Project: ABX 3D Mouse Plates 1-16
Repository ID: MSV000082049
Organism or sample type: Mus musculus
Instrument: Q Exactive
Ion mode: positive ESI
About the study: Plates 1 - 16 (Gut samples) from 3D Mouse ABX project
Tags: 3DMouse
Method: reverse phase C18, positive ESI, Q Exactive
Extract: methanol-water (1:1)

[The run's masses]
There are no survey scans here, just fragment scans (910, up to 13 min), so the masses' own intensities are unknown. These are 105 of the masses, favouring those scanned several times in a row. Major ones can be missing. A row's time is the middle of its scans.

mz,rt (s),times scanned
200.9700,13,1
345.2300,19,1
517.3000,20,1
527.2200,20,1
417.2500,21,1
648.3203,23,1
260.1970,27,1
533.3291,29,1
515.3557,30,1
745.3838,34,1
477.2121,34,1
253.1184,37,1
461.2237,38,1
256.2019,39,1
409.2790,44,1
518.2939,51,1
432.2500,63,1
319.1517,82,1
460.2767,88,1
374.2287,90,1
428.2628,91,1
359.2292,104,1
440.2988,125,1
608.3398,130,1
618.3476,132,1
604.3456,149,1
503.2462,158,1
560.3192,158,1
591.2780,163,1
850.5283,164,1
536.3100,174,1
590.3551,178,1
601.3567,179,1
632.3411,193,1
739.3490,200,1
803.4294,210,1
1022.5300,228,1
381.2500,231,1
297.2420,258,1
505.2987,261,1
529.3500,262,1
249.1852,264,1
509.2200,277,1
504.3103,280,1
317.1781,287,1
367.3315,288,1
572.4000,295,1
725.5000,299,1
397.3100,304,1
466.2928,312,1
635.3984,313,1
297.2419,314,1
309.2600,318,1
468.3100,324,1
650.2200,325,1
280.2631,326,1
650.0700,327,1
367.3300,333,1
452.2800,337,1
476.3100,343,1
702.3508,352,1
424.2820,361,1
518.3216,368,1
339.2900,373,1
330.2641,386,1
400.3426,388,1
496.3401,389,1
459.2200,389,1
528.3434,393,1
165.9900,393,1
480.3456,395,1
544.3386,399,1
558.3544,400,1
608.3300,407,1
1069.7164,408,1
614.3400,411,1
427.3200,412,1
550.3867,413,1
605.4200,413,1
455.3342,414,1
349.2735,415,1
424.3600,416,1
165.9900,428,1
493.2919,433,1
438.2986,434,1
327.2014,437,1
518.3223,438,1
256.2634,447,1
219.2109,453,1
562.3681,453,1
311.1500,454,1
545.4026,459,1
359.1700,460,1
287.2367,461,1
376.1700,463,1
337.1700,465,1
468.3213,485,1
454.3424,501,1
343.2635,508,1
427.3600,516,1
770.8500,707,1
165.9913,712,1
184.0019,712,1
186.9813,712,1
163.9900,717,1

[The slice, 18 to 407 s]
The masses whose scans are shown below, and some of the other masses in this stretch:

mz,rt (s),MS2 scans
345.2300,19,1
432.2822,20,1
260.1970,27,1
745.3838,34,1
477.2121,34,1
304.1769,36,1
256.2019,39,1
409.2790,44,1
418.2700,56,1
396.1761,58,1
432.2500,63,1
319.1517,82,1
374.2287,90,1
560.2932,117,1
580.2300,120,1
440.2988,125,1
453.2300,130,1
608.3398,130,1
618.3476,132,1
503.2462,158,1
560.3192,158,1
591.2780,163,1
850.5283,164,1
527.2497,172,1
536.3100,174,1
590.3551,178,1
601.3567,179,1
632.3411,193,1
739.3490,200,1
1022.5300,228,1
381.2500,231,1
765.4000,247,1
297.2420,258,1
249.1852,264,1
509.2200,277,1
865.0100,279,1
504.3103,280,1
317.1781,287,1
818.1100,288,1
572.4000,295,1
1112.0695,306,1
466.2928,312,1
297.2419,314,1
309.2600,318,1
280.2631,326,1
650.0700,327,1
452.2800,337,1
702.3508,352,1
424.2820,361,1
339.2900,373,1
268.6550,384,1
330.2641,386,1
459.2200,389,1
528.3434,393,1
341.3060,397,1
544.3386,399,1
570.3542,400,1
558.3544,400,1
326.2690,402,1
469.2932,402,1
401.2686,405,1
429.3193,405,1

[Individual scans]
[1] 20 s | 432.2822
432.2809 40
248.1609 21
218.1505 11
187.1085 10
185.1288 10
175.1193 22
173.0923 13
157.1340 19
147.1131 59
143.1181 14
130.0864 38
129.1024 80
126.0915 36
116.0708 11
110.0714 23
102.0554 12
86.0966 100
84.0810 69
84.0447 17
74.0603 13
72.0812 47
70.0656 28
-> C19H38N5O6+; most likely C19H37N5O6 as [M+H]+. No structure assigned. (p = 0.96).
Fragment ions: 70.0656 C4H8N+; 72.0812 C4H10N+; 74.0603 C3H8NO+; 84.0447 C4H6NO+; 84.0810 C5H10N+; 86.0966 C5H12N+; 102.0554 C4H8NO2+; 110.0714 C5H8N3+; 116.0708 C5H10NO2+; 126.0915 C7H12NO+; 129.1024 C6H13N2O+; 130.0864 C6H12NO2+; 143.1181 C7H15N2O+; 147.1131 C6H15N2O2+; 157.1340 C8H17N2O+; 173.0923 C7H13N2O3+; 175.1193 C6H15N4O2+; 185.1288 C9H17N2O2+; 187.1085 C8H15N2O3+; 218.1505 C9H20N3O3+; 248.1609 C10H22N3O4+; 432.2809 C19H38N5O6+ (precursor)

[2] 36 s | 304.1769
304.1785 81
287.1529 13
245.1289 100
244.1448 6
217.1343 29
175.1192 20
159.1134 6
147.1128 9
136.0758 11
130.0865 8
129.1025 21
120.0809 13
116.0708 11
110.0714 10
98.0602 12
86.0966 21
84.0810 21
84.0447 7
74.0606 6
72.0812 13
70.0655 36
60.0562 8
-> C15H22N5O2+; most likely C15H21N5O2 as [M+H]+. No structure assigned. (p = 0.91). Class: Carboxylic acids and derivatives.
Ranked candidates for C15H21N5O2 [M+H]+: N=C(N)NCCCC1NC(=O)C(Cc2ccccc2)NC1=O 0.53; CC1(CCNC(=N)N)NC(=O)C(Cc2ccccc2)NC1=O (in silico) 0.03; none of these 0.44
Fragment ions: 70.0655 C4H8N+; 72.0812 C4H10N+; 74.0606 C3H8NO+; 84.0447 C4H6NO+; 84.0810 C5H10N+; 86.0966 C5H12N+; 98.0602 C5H8NO+; 110.0714 C5H8N3+; 116.0708 C5H10NO2+; 120.0809 C8H10N+; 129.1025 C6H13N2O+; 130.0865 C6H12NO2+; 136.0758 C8H10NO+; 147.1128 C6H15N2O2+; 159.1134 C7H15N2O2+; 175.1192 C6H15N4O2+; 217.1343 C13H17N2O+; 244.1448 C14H18N3O+; 245.1289 C14H17N2O2+; 304.1785 C15H22N5O2+ (precursor)

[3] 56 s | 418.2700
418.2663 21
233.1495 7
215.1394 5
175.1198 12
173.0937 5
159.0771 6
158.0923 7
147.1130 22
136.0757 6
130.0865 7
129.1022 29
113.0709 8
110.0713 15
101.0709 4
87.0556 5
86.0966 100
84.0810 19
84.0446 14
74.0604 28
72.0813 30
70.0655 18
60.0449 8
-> Best formula C23H35N3O4 as [M+H]+; not identified further.
Fragment ions: 60.0449 C2H6NO+; 70.0655 C4H8N+; 72.0813 C4H10N+; 74.0604 C3H8NO+; 84.0446 C4H6NO+; 84.0810 C5H10N+; 86.0966 C5H12N+; 87.0556 C3H7N2O+; 101.0709 C4H9N2O+; 110.0713 C5H8N3+; 113.0709 C5H9N2O+; 129.1022 C6H13N2O+; 130.0865 C6H12NO2+; 136.0757 C8H10NO+; 147.1130 C6H15N2O2+; 158.0923 C6H12N3O2+; 159.0771 C6H11N2O3+; 215.1394 C10H19N2O3+; 233.1495 C10H21N2O4+; 418.2663 C23H36N3O4+ (precursor)

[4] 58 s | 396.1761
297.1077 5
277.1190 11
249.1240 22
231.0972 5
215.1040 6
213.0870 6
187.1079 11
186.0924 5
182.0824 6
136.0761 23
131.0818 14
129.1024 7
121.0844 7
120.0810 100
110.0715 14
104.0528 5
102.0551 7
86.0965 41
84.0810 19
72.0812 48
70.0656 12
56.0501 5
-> C18H26N3O7+; most likely C18H25N3O7 as [M+H]+. No structure assigned. (p = 0.97).
Fragment ions: 56.0501 C3H6N+; 70.0656 C4H8N+; 72.0812 C4H10N+; 84.0810 C5H10N+; 86.0965 C5H12N+; 102.0551 C4H8NO2+; 110.0715 C5H8N3+; 120.0810 C8H10N+; 129.1024 C6H13N2O+; 131.0818 C5H11N2O2+; 136.0761 C8H10NO+; 182.0824 C9H12NO3+; 186.0924 C12H12NO+; 187.1079 C8H15N2O3+; 213.0870 C9H13N2O4+; 215.1040 C9H15N2O4+; 231.0972 C9H15N2O5+; 249.1240 C13H17N2O3+; 277.1190 C14H17N2O4+; 297.1077 C13H17N2O6+

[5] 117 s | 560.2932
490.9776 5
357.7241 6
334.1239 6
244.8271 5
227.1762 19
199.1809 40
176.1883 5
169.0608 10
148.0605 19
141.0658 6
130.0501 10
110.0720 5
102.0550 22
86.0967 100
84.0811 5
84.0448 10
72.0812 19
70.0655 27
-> C24H42N5O10+; most likely C24H41N5O10 as [M+H]+. No structure assigned. (p = 0.97).
Fragment ions: 70.0655 C4H8N+; 72.0812 C4H10N+; 84.0448 C4H6NO+; 84.0811 C5H10N+; 86.0967 C5H12N+; 102.0550 C4H8NO2+; 110.0720 C5H8N3+; 130.0501 C5H8NO3+; 141.0658 C6H9N2O2+; 148.0605 C5H10NO4+; 169.0608 C7H9N2O3+; 199.1809 C11H23N2O+; 227.1762 C12H23N2O2+; 334.1239 C12H20N3O8+

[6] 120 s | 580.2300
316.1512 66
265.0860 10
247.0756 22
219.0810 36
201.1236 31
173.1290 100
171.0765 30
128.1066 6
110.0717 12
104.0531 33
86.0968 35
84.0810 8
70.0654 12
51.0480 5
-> C22H38N5O11S+; most likely C22H37N5O11S as [M+H]+. No structure assigned. (p = 0.96).
Ranked candidates for C22H37N5O11S [M+H]+: CSCCC(NC(=O)C(CC(=O)O)NC(=O)C(CC(C)C)NC(=O)C(N)CO)C(=O)NC(CC(=O)O)C(=O)O (in silico) 0.17; none of these 0.83
Fragment ions: 70.0654 C4H8N+; 84.0810 C5H10N+; 86.0968 C5H12N+; 104.0531 C4H10NS+; 110.0717 C5H8N3+; 128.1066 C7H14NO+; 171.0765 C7H11N2O3+; 173.1290 C8H17N2O2+; 201.1236 C9H17N2O3+; 316.1512 C13H22N3O6+

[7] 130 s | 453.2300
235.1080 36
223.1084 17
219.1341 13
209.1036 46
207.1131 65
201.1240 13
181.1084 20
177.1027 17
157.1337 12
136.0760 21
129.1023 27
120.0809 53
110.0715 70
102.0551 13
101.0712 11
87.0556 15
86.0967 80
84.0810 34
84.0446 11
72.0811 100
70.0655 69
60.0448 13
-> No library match. Formula: undetermined. Fragments with one fitting formula: 157.1337 C8H17N2O+, 136.0760 C8H10NO+, 129.1023 C6H13N2O+, 120.0809 C8H10N+, 110.0715 C5H8N3+, 102.0551 C4H8NO2+, 101.0712 C4H9N2O+, 87.0556 C3H7N2O+, 86.0967 C5H12N+, 84.0810 C5H10N+, 84.0446 C4H6NO+, 72.0811 C4H10N+, 70.0655 C4H8N+, 60.0448 C2H6NO+. Possible markers: 136.0760 (tyrosine immonium), 120.0809 (phenylalanine immonium), 110.0715 (histidine immonium).

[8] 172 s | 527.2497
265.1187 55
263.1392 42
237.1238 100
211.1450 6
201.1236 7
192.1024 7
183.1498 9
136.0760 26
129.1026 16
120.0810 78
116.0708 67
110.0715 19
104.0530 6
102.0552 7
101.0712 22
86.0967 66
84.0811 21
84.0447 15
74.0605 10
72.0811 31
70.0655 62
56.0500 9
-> The ion is C27H35N4O7+. (p = 1.00).
Fragment ions: 56.0500 C3H6N+; 70.0655 C4H8N+; 72.0811 C4H10N+; 74.0605 C3H8NO+; 84.0447 C4H6NO+; 84.0811 C5H10N+; 86.0967 C5H12N+; 101.0712 C4H9N2O+; 102.0552 C4H8NO2+; 110.0715 C5H8N3+; 116.0708 C5H10NO2+; 120.0810 C8H10N+; 129.1026 C6H13N2O+; 136.0760 C8H10NO+; 183.1498 C10H19N2O+; 192.1024 C11H14NO2+; 201.1236 C9H17N2O3+; 211.1450 C11H19N2O2+; 237.1238 C12H17N2O3+; 263.1392 C14H19N2O3+; 265.1187 C13H17N2O4+

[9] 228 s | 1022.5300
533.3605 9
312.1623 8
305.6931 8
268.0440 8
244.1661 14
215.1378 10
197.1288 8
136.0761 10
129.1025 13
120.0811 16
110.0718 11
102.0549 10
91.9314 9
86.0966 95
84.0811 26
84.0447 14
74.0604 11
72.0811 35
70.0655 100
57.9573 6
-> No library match. Formula: undetermined. Fragments with one fitting formula: 136.0761 C8H10NO+, 129.1025 C6H13N2O+, 120.0811 C8H10N+, 102.0549 C4H8NO2+, 86.0966 C5H12N+, 84.0811 C5H10N+, 84.0447 C4H6NO+, 74.0604 C3H8NO+, 72.0811 C4H10N+, 70.0655 C4H8N+. Possible markers: 120.0811 (phenylalanine immonium), 86.0966 (leucine or isoleucine immonium), 84.0811 (lysine or pipecolate immonium).

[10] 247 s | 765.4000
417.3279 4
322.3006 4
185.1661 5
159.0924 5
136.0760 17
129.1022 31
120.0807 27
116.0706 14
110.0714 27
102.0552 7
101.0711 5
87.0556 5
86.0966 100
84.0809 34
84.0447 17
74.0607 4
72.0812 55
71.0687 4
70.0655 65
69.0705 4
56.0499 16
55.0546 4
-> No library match. Formula: undetermined. Fragments with one fitting formula: 136.0760 C8H10NO+, 120.0807 C8H10N+, 116.0706 C5H10NO2+, 110.0714 C5H8N3+, 102.0552 C4H8NO2+, 86.0966 C5H12N+, 84.0809 C5H10N+, 84.0447 C4H6NO+, 72.0812 C4H10N+, 70.0655 C4H8N+, 56.0499 C3H6N+. Possible markers: 136.0760 (tyrosine immonium), 120.0807 (phenylalanine immonium), 110.0714 (histidine immonium).

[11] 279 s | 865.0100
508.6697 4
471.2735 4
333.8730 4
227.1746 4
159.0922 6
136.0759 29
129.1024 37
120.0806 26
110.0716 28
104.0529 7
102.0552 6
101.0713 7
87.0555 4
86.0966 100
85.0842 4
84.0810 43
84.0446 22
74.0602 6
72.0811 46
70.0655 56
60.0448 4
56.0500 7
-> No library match. Formula: undetermined. Fragments with one fitting formula: 159.0922 C10H11N2+, 136.0759 C8H10NO+, 129.1024 C6H13N2O+, 120.0806 C8H10N+, 110.0716 C5H8N3+, 102.0552 C4H8NO2+, 101.0713 C4H9N2O+, 86.0966 C5H12N+, 84.0810 C5H10N+, 84.0446 C4H6NO+, 74.0602 C3H8NO+, 72.0811 C4H10N+, 70.0655 C4H8N+, 56.0500 C3H6N+. Possible markers: 136.0759 (tyrosine immonium), 120.0806 (phenylalanine immonium), 110.0716 (histidine immonium).

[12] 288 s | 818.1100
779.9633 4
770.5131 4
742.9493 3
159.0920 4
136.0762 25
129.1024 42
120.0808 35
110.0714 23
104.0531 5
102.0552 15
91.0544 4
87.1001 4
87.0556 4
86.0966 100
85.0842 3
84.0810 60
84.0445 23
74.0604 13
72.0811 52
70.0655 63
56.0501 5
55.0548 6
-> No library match. Formula: undetermined. Fragments with one fitting formula: 136.0762 C8H10NO+, 129.1024 C6H13N2O+, 120.0808 C8H10N+, 110.0714 C5H8N3+, 102.0552 C4H8NO2+, 86.0966 C5H12N+, 84.0810 C5H10N+, 84.0445 C4H6NO+, 74.0604 C3H8NO+, 72.0811 C4H10N+, 70.0655 C4H8N+, 56.0501 C3H6N+, 55.0548 C4H7+. Possible markers: 136.0762 (tyrosine immonium), 120.0808 (phenylalanine immonium), 110.0714 (histidine immonium).

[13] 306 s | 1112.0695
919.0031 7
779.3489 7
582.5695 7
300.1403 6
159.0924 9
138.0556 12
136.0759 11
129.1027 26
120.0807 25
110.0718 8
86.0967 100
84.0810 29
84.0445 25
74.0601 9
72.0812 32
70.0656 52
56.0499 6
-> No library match. Formula: undetermined. Fragments with one fitting formula: 159.0924 C10H11N2+, 138.0556 C7H8NO2+, 136.0759 C8H10NO+, 129.1027 C6H13N2O+, 120.0807 C8H10N+, 86.0967 C5H12N+, 84.0810 C5H10N+, 84.0445 C4H6NO+, 74.0601 C3H8NO+, 72.0812 C4H10N+, 70.0656 C4H8N+, 56.0499 C3H6N+. Possible markers: 120.0807 (phenylalanine immonium), 86.0967 (leucine or isoleucine immonium), 84.0810 (lysine or pipecolate immonium).

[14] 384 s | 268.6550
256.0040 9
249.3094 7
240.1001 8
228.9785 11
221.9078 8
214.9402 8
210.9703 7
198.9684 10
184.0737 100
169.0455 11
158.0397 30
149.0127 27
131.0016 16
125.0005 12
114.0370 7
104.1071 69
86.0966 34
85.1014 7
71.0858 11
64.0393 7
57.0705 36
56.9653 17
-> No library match. Formula: undetermined. Fragments with one fitting formula: 57.0705 C4H9+.

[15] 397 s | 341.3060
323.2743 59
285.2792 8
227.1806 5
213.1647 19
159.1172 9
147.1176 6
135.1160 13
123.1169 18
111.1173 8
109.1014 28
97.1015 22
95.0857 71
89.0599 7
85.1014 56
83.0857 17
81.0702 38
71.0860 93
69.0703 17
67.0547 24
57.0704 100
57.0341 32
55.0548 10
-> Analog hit: MG 12:0 | [M+H-H2O]+ | delta +84.0939 | +C6H12. 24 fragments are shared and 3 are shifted. Ion formula C21H41O3+. Probably C6H12 more (longer chain); the site is not known. The formula is firmer than the structure.
Fragment ions: 55.0548 C4H7+; 57.0341 C3H5O+; 57.0704 C4H9+; 67.0547 C5H7+; 69.0703 C5H9+; 71.0860 C5H11+; 81.0702 C6H9+; 83.0857 C6H11+; 85.1014 C6H13+; 95.0857 C7H11+; 97.1015 C7H13+; 109.1014 C8H13+; 123.1169 C9H15+; 147.1176 C11H15+; 159.1172 C12H15+; 285.2792 C18H37O2+

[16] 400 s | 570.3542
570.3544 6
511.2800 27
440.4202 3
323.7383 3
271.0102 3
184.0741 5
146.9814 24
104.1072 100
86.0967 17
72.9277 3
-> A weak lead: LPC 20:2, C28H54NO7P, [M+Na]+. (p = 0.53).
Fragment ions: 86.0967 C5H12N+; 104.1072 C5H14NO+; 146.9814 C2H5NaO4P+; 511.2800 C25H45NaO7P+; 570.3544 C28H54NNaO7P+ (precursor)

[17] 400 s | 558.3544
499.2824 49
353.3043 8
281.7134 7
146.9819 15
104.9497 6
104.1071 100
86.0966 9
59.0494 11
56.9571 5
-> A weak lead: LPC 19:1, C27H54NO7P, [M+Na]+. (p = 0.94).
Fragment ions: 59.0494 C3H7O+; 86.0966 C5H12N+; 104.1071 C5H14NO+; 146.9819 C2H5NaO4P+; 499.2824 C24H45NaO7P+

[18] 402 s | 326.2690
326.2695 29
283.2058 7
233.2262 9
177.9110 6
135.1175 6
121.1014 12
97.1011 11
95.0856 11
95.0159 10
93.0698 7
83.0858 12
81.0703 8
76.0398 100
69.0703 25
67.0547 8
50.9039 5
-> Likely the lipid FA 17:1 amide of glycine (C19H35NO3, [M+H]+). (p = 0.73).
Fragment ions: 67.0547 C5H7+; 69.0703 C5H9+; 76.0398 C2H6NO2+; 81.0703 C6H9+; 83.0858 C6H11+; 93.0698 C7H9+; 95.0856 C7H11+; 97.1011 C7H13+; 121.1014 C9H13+; 135.1175 C10H15+; 233.2262 C17H29+; 326.2695 C19H36NO3+ (precursor)

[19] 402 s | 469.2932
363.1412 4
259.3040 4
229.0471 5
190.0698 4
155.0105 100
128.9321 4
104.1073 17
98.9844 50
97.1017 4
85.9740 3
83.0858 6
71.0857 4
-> Likely the lipid LPG O-16:1 (C22H45O8P, [M+H]+). (p = 0.88).
Fragment ions: 71.0857 C5H11+; 83.0858 C6H11+; 98.9844 H4O4P+; 155.0105 C3H8O5P+; 229.0471 C6H14O7P+

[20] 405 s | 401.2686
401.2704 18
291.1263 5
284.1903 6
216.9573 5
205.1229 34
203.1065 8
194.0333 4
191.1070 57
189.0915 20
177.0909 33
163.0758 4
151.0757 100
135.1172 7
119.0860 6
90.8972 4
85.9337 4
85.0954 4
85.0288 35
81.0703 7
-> Tentatively 11'-carboxy-gamma-tocotrienol, CC(=CCCC1(C)CCc2cc(O)c(C)c(C)c2O1)CCC=C(C)CCC(=O)O (C25H36O4, [M+H]+). (p = 0.50). Class: Prenol lipids.
Ranked candidates for C25H36O4 [M+H]+: 11'-carboxy-gamma-tocotrienol, CC(=CCCC1(C)CCc2cc(O)c(C)c(C)c2O1)CCC=C(C)CCC(=O)O 0.50; CCCOC(=O)C(C)=CCCC(C)=CCCC1(C)CCc2cc(O)cc(C)c2O1 0.08; none of these 0.42
Fragment ions: 81.0703 C6H9+; 85.0288 C4H5O2+; 119.0860 C9H11+; 135.1172 C10H15+; 151.0757 C9H11O2+; 163.0758 C10H11O2+; 177.0909 C11H13O2+; 189.0915 C12H13O2+; 191.1070 C12H15O2+; 203.1065 C13H15O2+; 205.1229 C13H17O2+; 401.2704 C25H37O4+ (precursor)

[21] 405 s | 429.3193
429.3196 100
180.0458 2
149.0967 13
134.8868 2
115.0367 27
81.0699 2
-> C22H46NaO6+; most likely C22H46O6 as [M+Na]+. No structure assigned. This scan alone may not settle the call. (p = 0.89).
Fragment ions: 81.0699 C6H9+; 115.0367 C3H8NaO3+; 149.0967 C10H13O+; 429.3196 C22H46NaO6+ (precursor)

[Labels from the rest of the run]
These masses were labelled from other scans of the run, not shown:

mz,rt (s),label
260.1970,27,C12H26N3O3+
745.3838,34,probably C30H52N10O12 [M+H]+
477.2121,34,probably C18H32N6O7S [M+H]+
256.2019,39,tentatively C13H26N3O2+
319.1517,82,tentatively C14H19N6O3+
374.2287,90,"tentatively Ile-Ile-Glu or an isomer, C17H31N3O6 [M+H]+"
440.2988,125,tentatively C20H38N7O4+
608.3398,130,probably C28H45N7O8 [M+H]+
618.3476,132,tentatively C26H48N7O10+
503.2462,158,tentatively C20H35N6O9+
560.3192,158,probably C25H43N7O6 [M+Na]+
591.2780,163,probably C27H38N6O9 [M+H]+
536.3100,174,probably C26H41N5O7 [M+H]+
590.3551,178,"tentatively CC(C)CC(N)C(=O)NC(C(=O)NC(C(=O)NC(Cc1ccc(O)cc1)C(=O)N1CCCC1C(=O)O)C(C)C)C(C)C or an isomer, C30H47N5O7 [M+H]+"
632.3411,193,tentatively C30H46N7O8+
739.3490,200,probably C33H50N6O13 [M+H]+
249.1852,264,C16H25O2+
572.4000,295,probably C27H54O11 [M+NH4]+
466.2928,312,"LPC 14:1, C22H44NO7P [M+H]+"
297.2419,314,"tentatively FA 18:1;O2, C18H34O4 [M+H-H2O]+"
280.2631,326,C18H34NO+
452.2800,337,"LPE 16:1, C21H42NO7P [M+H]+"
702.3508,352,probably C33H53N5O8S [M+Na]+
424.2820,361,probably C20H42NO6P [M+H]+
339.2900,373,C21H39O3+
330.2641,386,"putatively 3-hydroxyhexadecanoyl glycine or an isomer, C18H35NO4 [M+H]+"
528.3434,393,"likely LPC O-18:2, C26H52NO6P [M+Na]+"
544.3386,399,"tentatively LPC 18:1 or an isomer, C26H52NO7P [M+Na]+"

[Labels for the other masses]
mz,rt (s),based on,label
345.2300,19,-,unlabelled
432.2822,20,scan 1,probably C19H37N5O6 [M+H]+
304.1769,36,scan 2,probably C15H21N5O2 [M+H]+
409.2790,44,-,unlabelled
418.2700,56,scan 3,probably C23H35N3O4 [M+H]+
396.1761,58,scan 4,probably C18H25N3O7 [M+H]+
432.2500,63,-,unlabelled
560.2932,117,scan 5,probably C24H41N5O10 [M+H]+
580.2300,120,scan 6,probably C22H37N5O11S [M+H]+
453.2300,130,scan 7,unlabelled
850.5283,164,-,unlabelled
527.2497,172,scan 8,C27H35N4O7+
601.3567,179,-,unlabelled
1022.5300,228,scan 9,unlabelled
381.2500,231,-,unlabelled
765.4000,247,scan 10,unlabelled
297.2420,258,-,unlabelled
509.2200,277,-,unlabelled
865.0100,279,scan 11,unlabelled
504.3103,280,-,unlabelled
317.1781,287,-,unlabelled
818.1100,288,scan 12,unlabelled
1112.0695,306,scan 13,unlabelled
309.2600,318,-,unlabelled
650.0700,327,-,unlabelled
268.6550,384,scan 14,unlabelled
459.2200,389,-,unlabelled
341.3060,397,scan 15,C21H41O3+
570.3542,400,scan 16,"tentatively LPC 20:2, C28H54NO7P [M+Na]+"
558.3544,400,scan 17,"tentatively LPC 19:1, C27H54NO7P [M+Na]+"
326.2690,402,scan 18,"likely FA 17:1 amide of glycine, C19H35NO3 [M+H]+"
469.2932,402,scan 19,"likely LPG O-16:1, C22H45O8P [M+H]+"
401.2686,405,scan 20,"tentatively 11'-carboxy-gamma-tocotrienol, C25H36O4 [M+H]+"
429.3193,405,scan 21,probably C22H46O6 [M+Na]+